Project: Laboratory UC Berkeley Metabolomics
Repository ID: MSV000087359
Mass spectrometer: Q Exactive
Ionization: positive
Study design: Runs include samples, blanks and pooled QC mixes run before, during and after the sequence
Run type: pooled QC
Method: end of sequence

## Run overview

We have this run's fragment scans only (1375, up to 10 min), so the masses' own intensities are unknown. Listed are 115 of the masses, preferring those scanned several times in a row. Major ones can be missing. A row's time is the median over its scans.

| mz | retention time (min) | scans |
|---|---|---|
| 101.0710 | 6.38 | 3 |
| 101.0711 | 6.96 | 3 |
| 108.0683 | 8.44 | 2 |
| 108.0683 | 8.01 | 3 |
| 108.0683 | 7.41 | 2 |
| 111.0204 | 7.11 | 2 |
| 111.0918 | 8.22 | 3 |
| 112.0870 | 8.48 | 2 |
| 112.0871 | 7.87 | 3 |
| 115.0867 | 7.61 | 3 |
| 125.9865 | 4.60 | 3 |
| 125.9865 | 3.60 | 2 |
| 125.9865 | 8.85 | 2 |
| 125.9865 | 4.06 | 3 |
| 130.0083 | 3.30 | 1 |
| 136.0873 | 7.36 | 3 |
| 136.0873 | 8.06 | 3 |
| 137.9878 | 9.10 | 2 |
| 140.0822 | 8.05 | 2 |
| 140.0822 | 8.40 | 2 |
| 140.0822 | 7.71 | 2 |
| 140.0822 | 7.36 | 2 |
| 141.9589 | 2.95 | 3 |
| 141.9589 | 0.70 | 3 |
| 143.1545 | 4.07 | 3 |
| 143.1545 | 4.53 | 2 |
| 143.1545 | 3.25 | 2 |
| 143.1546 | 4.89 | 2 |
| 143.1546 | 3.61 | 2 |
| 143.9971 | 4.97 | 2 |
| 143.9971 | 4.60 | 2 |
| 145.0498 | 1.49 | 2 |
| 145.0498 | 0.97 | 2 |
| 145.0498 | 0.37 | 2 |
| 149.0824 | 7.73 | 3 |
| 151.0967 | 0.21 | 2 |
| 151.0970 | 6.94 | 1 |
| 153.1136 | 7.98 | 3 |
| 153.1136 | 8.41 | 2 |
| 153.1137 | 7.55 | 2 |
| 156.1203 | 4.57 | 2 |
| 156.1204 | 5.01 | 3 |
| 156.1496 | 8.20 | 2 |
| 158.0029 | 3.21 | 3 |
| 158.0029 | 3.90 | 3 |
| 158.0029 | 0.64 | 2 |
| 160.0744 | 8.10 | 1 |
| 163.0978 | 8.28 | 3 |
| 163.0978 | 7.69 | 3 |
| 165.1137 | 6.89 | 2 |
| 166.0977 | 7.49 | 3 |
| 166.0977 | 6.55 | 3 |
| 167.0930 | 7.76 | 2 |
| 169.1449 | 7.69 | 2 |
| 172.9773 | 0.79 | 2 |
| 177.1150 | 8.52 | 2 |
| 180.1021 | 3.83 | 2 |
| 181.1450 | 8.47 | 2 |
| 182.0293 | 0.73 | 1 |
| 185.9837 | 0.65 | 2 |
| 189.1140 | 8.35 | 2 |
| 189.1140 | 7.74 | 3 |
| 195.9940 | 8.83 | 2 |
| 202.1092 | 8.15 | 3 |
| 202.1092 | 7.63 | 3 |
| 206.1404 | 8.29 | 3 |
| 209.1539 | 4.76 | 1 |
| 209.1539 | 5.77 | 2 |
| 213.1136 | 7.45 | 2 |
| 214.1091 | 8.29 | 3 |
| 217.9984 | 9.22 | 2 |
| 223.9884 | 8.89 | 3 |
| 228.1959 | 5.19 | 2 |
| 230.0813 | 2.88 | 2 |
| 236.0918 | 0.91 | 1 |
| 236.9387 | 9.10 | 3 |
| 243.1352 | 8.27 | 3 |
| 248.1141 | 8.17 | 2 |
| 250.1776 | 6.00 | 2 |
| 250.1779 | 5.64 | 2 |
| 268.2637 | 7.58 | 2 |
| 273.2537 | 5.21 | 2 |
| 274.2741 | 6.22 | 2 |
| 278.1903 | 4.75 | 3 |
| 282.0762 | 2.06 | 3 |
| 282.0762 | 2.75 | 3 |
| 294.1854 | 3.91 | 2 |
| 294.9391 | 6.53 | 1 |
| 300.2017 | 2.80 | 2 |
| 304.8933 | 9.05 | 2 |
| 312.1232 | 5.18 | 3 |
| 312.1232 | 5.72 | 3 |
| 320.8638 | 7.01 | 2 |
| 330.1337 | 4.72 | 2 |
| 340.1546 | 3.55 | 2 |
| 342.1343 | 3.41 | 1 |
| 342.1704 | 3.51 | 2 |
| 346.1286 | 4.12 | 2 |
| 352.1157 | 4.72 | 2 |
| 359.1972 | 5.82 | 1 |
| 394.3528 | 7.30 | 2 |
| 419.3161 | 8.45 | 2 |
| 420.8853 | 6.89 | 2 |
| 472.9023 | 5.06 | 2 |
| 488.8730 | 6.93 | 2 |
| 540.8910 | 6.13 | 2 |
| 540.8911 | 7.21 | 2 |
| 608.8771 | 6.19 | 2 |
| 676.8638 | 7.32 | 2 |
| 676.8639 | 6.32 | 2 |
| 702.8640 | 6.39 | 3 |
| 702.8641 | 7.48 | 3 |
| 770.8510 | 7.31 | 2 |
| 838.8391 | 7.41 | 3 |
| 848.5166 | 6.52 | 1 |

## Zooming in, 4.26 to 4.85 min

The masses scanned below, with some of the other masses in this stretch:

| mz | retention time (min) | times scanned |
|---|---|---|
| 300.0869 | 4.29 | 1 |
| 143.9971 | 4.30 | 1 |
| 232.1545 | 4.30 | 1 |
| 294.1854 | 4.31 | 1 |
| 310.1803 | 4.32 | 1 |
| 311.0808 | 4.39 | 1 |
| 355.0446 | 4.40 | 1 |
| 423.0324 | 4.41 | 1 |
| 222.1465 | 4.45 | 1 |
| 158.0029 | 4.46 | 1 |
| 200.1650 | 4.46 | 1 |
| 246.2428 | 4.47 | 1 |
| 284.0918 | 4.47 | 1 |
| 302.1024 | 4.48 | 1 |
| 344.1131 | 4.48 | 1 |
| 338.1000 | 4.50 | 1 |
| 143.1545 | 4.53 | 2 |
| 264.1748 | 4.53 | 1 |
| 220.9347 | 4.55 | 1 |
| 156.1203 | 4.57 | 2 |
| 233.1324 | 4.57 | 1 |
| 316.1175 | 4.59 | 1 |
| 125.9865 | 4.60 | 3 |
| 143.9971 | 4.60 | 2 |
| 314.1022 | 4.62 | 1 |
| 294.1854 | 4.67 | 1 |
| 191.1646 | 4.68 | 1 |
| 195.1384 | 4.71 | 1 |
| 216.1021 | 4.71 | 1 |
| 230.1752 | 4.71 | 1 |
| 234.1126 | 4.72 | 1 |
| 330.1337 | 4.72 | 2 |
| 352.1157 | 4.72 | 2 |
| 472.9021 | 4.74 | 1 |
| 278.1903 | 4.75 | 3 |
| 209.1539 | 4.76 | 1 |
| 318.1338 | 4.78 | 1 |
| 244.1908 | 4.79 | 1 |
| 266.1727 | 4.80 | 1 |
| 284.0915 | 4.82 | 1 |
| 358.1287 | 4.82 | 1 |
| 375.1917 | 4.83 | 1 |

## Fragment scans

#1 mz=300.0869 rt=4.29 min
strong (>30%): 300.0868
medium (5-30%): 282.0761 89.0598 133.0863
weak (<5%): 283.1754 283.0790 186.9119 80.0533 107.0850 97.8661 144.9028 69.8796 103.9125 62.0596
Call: Tentative composition C16H14NO5+.

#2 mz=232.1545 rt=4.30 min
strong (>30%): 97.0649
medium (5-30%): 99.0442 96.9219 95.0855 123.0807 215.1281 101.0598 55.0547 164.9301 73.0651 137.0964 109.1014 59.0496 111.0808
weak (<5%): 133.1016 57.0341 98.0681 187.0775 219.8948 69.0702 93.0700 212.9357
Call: Ion formula C11H22NO4+; adduct and structure open.
Peak formulas, by exact mass:
55.0547 = C4H7+
57.0341 = C3H5O+
59.0496 = C3H7O+
73.0651 = C4H9O+
95.0855 = C7H11+
97.0649 = C6H9O+
99.0442 = C5H7O2+
101.0598 = C5H9O2+
109.1014 = C8H13+
111.0808 = C7H11O+
123.0807 = C8H11O+
133.1016 = C10H13+
137.0964 = C9H13O+
215.1281 = C11H19O4+ (NH3 lost)

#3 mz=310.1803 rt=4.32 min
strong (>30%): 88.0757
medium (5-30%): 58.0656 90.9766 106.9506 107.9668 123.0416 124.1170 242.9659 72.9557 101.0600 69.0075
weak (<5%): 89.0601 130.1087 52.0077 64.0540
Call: Tentative composition C20H24NO2+.
Peak formulas, by exact mass:
58.0656 = C3H8N+
88.0757 = C4H10NO+
101.0600 = C5H9O2+

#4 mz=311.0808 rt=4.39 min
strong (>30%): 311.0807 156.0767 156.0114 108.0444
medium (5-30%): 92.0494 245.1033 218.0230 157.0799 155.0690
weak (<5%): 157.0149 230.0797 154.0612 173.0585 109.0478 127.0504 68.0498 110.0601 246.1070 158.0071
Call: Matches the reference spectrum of Sulfadimethoxine. Formula C12H14N4O4S, ion [M+H]+, structure COc1cc(NS(=O)(=O)c2ccc(N)cc2)nc(OC)n1. Alternative with the same formula: Sulfadoxine (COc1ncnc(NS(=O)(=O)c2ccc(N)cc2)c1OC). Class: Benzenoids > Benzene and substituted derivatives.
Peak formulas, by exact mass:
92.0494 = C6H6N+
108.0444 = C6H6NO+
110.0601 = C6H8NO+
127.0504 = C5H7N2O2+
154.0612 = C6H8N3O2+
156.0114 = C6H6NO2S+
156.0767 = C6H10N3O2+
218.0230 = C6H8N3O4S+ (C6H7N lost)
245.1033 = C12H13N4O2+ (H2O2S lost)
311.0807 = C12H15N4O4S+ (precursor)

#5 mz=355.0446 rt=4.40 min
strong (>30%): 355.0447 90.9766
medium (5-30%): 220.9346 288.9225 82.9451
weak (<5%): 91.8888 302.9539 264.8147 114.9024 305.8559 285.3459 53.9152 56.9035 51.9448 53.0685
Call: Comes out with scan 4, and the two masses fit one molecule, C12H14N4O4S, as [M+H]+ there and [M+2Na-H]+ here. From this scan alone: Likely inorganic or metal-containing ion.

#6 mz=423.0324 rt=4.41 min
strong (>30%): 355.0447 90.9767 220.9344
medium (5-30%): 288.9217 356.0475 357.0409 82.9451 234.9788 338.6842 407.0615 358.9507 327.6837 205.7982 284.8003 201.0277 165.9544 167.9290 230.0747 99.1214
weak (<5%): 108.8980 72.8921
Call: Likely inorganic or metal-containing ion.

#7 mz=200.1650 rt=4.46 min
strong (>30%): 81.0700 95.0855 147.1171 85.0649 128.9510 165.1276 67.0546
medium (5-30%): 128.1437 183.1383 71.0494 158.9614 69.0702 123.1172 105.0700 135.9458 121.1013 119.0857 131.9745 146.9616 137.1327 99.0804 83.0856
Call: Ion formula C11H22NO2+; adduct and structure open.
Peak formulas, by exact mass:
67.0546 = C5H7+
69.0702 = C5H9+
71.0494 = C4H7O+
81.0700 = C6H9+
83.0856 = C6H11+
85.0649 = C5H9O+
95.0855 = C7H11+
99.0804 = C6H11O+
105.0700 = C8H9+
119.0857 = C9H11+
121.1013 = C9H13+
123.1172 = C9H15+ (C2H7NO2 lost)
137.1327 = C10H17+ (CH5NO2 lost)
147.1171 = C11H15+ (2 H2O + NH3 lost)
165.1276 = C11H17O+ (H2O + NH3 lost)
183.1383 = C11H19O2+ (NH3 lost)

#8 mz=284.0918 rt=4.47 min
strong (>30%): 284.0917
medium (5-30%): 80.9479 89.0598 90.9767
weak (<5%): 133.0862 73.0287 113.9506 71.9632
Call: Ion formula C16H14NO4+; adduct and structure open. This ion alone may not settle the call.

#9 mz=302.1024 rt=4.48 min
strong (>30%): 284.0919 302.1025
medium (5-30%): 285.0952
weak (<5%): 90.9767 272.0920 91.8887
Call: Likely formula C16H15NO5 ([M+H]+, ion C16H16NO5+).
Peak formulas, by exact mass:
284.0919 = C16H14NO4+ (H2O lost)
302.1025 = C16H16NO5+ (precursor)

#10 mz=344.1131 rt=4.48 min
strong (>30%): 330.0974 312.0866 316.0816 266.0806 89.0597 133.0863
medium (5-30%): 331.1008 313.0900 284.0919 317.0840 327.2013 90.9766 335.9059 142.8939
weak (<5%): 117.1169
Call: Ion formula C18H18NO6+; adduct and structure open.
Peak formulas, by exact mass:
89.0597 = C4H9O2+
266.0806 = C16H12NO3+ (C2H6O3 lost)
284.0919 = C16H14NO4+ (C2H4O2 lost)
312.0866 = C17H14NO5+ (CH4O lost)
316.0816 = C16H14NO6+ (C2H4 lost)
330.0974 = C17H16NO6+ (CH2 lost)

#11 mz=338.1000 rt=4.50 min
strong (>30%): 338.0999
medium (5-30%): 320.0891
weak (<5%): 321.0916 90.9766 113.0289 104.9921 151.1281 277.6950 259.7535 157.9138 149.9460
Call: Likely formula C17H17NO5 ([M+Na]+, ion C17H17NNaO5+). This ion alone may not settle the call.
Peak formulas, by exact mass:
320.0891 = C17H15NNaO4+ (H2O lost)
338.0999 = C17H17NNaO5+ (precursor)

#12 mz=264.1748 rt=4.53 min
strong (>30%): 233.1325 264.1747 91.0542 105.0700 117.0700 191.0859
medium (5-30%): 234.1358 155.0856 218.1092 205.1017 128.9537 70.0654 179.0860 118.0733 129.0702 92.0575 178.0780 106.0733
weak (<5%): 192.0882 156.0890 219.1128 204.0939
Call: Likely Nortriptyline, CNCCC=C1c2ccccc2CCc2ccccc21 (C19H21N, [M+H]+). Class: Dibenzocycloheptenes.
Chance of each structure for C19H21N [M+H]+:
74% Nortriptyline, CNCCC=C1c2ccccc2CCc2ccccc21
26% not listed
Peak formulas, by exact mass:
70.0654 = C4H8N+
91.0542 = C7H7+ benzyl/tropylium
105.0700 = C8H9+
117.0700 = C9H9+
129.0702 = C10H9+
155.0856 = C12H11+
179.0860 = C14H11+ (C5H11N lost)
191.0859 = C15H11+ (C4H11N lost)
205.1017 = C16H13+ (C3H9N lost)
218.1092 = C17H14+•
233.1325 = C18H17+ (CH5N lost)
264.1747 = C19H22N+ (precursor)

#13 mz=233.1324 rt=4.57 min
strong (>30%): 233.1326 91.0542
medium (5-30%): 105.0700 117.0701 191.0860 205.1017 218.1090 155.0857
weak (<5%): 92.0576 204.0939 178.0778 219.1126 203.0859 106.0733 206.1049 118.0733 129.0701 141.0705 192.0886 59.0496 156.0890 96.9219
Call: Ion formula C18H17+; adduct and structure open.
Peak formulas, by exact mass:
91.0542 = C7H7+
105.0700 = C8H9+
117.0701 = C9H9+
155.0857 = C12H11+ (C6H6 lost)
191.0860 = C15H11+ (C3H6 lost)
203.0859 = C16H11+ (C2H6 lost)
205.1017 = C16H13+ (C2H4 lost)
218.1090 = C17H14+•
233.1326 = C18H17+ (precursor)

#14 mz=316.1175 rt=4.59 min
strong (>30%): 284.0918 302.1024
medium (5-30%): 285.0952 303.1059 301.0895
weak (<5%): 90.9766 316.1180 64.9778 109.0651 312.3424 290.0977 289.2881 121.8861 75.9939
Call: Likely formula C17H17NO5 ([M+H]+, ion C17H18NO5+).
Peak formulas, by exact mass:
284.0918 = C16H14NO4+ (CH4O lost)
302.1024 = C16H16NO5+ (CH2 lost)
316.1180 = C17H18NO5+ (precursor)

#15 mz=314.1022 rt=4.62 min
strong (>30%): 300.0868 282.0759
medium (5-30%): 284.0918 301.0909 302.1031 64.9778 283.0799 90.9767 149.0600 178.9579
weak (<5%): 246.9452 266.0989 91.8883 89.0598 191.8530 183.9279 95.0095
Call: Likely formula C17H15NO5 ([M+H]+, ion C17H16NO5+).
Chance of each structure for C17H15NO5 [M+H]+:
21% methyl 4-[(3-oxo-4H-1,4-benzoxazin-6-yl)oxymethyl]benzoate, COC(=O)c1ccc(COc2ccc3c(c2)NC(=O)CO3)cc1
79% not listed
Peak formulas, by exact mass:
149.0600 = C9H9O2+
282.0759 = C16H12NO4+ (CH4O lost)
284.0918 = C16H14NO4+ (CH2O lost)
300.0868 = C16H14NO5+ (CH2 lost)

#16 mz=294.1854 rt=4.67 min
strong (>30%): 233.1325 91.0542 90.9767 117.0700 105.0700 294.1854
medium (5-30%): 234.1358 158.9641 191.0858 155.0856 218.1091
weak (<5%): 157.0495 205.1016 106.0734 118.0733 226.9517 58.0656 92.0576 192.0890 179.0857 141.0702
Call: Ion formula C20H24NO+; adduct and structure open. Class: Dibenzocycloheptenes.
Peak formulas, by exact mass:
91.0542 = C7H7+
105.0700 = C8H9+
117.0700 = C9H9+
155.0856 = C12H11+
191.0858 = C15H11+
233.1325 = C18H17+ (C2H7NO lost)
294.1854 = C20H24NO+ (precursor)

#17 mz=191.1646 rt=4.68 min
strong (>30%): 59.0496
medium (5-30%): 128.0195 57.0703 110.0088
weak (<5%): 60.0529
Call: Likely formula C10H22O3 ([M+H]+, ion C10H23O3+). Class: Organooxygen compounds.
Chance of each structure for C10H22O3 [M+H]+:
27% 1-(1-butoxypropan-2-yloxy)propan-2-ol, CCCCOCC(C)OCC(C)O
5% 2-(2-butoxypropoxy)propan-1-ol, CCCCOC(C)COC(C)CO
3% 3-(3-butoxypropoxy)propan-1-ol, CCCCOCCCOCCCO (in silico)
3% 1-(2-butoxypropoxy)propan-2-ol, CCCCOC(C)COCC(C)O
62% not listed
Peak formulas, by exact mass:
57.0703 = C4H9+
59.0496 = C3H7O+

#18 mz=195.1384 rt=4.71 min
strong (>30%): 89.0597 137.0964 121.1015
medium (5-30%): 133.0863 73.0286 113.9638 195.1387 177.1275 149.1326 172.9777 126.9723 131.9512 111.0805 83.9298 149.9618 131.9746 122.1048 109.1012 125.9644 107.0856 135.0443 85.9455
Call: Likely formula C12H18O2 ([M+H]+, ion C12H19O2+).
Peak formulas, by exact mass:
73.0286 = C3H5O2+
107.0856 = C8H11+ (C4H8O2 lost)
109.1012 = C8H13+ (C4H6O2 lost)
111.0805 = C7H11O+ (C5H8O lost)
121.1015 = C9H13+ (C3H6O2 lost)
137.0964 = C9H13O+ (C3H6O lost)
149.1326 = C11H17+ (CH2O2 lost)
177.1275 = C12H17O+ (H2O lost)
195.1387 = C12H19O2+ (precursor)

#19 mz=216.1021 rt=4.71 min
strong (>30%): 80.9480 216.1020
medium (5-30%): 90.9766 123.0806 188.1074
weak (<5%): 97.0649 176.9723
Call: Tentative composition C13H14NO2+. This ion alone may not settle the call. Much of the strong signal is not assigned to this ion.

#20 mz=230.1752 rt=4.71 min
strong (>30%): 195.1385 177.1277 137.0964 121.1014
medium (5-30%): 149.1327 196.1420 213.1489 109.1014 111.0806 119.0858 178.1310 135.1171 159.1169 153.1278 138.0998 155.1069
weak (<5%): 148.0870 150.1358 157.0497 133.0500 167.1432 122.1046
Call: Likely formula C12H20O3 ([M+NH4]+, ion C12H24NO3+). Class: Lactones.
Peak formulas, by exact mass:
109.1014 = C8H13+
111.0806 = C7H11O+
119.0858 = C9H11+
121.1014 = C9H13+
135.1171 = C10H15+
137.0964 = C9H13O+
149.1327 = C11H17+
153.1278 = C10H17O+ (C2H7NO2 lost)
155.1069 = C9H15O2+ (C3H9NO lost)
159.1169 = C12H15+
177.1277 = C12H17O+ (2 H2O + NH3 lost)
195.1385 = C12H19O2+ (H2O + NH3 lost)
213.1489 = C12H21O3+ (NH3 lost)

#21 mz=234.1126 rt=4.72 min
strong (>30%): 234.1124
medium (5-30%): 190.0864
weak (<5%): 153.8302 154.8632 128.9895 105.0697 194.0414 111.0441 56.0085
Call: Tentative composition C13H16NO3+.

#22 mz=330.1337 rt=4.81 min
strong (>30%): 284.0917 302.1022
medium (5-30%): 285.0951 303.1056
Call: Likely formula C18H19NO5 ([M+H]+, ion C18H20NO5+).
Peak formulas, by exact mass:
284.0917 = C16H14NO4+ (C2H6O lost)
302.1022 = C16H16NO5+ (C2H4 lost)

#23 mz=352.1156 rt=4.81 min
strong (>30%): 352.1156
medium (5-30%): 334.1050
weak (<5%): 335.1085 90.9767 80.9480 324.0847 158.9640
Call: Comes out with scan 22, and together they fit one molecule, C18H19NO5, as [M+H]+ there and [M+Na]+ here. The ion is then C18H19NNaO5+.
Peak formulas, by exact mass:
324.0847 = C16H15NNaO5+ (C2H4 lost)
334.1050 = C18H17NNaO4+ (H2O lost)
352.1156 = C18H19NNaO5+ (precursor)

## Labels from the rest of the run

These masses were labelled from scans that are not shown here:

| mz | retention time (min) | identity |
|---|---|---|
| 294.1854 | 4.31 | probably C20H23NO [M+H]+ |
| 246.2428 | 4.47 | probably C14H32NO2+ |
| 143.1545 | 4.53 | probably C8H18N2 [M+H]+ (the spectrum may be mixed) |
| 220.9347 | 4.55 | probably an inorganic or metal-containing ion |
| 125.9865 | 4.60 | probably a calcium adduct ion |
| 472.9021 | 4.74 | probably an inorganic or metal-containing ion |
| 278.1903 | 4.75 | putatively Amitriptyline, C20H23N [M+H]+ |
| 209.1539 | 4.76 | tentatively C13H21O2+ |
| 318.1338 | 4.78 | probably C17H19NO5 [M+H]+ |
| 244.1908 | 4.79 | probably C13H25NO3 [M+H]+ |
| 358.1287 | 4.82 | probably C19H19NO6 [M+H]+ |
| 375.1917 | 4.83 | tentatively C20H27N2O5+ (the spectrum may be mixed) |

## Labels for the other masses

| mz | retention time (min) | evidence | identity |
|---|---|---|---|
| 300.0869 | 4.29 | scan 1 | tentatively C16H14NO5+ |
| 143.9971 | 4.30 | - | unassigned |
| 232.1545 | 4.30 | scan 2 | C11H22NO4+ |
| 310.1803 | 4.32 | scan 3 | tentatively C20H24NO2+ |
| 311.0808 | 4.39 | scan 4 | putatively Sulfadimethoxine or an isomer, C12H14N4O4S [M+H]+, often an added standard |
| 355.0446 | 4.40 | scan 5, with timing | probably [M+2Na-H]+ of the molecule that gives 311.0808 (putatively Sulfadimethoxine or an isomer), often an added standard |
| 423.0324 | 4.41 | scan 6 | probably an inorganic or metal-containing ion |
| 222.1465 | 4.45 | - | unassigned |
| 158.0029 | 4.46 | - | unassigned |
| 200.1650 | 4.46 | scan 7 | C11H22NO2+ |
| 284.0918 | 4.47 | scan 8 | probably C16H14NO4+ |
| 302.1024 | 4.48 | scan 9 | probably C16H15NO5 [M+H]+ |
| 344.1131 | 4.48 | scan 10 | C18H18NO6+ |
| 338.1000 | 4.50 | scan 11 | probably C17H17NO5 [M+Na]+ |
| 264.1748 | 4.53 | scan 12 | likely Nortriptyline, C19H21N [M+H]+ |
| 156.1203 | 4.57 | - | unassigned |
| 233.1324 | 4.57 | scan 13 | C18H17+ |
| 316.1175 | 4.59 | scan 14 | probably C17H17NO5 [M+H]+ |
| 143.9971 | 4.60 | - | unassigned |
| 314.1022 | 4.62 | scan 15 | probably C17H15NO5 [M+H]+ |
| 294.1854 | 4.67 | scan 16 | C20H24NO+ |
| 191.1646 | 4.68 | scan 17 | probably C10H22O3 [M+H]+ |
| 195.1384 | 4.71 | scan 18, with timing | probably [M+H-H2O]+ of the molecule that gives 230.1752 (C12H20O3) |
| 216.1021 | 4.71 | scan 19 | tentatively C13H14NO2+ (the spectrum may be mixed) |
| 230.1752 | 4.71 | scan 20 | probably C12H20O3 [M+NH4]+ |
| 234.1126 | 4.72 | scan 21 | tentatively C13H16NO3+ |
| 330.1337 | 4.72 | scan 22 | probably C18H19NO5 [M+H]+ |
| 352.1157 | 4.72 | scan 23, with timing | probably [M+Na]+ of the molecule that gives 330.1337 (C18H19NO5) |
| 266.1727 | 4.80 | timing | probably [M+Na]+ of the molecule that gives 244.1908 (C13H25NO3) |
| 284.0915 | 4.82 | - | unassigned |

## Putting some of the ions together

- At 4.39 min, 2 masses probably come from one molecule, putatively Sulfadimethoxine or an isomer (C12H14N4O4S), often an added standard: 311.0808 [M+H]+ and 355.0446 [M+2Na-H]+.
- At 4.71 min, 2 masses probably come from one molecule, C12H20O3: 230.1752 [M+NH4]+ and 195.1384 [M+H-H2O]+.
- At 4.72 min, 2 masses probably come from one molecule, C18H19NO5: 330.1337 [M+H]+ and 352.1157 [M+Na]+.
- At 4.79 min, 2 masses probably come from one molecule, C13H25NO3: 244.1908 [M+H]+ and 266.1727 [M+Na]+.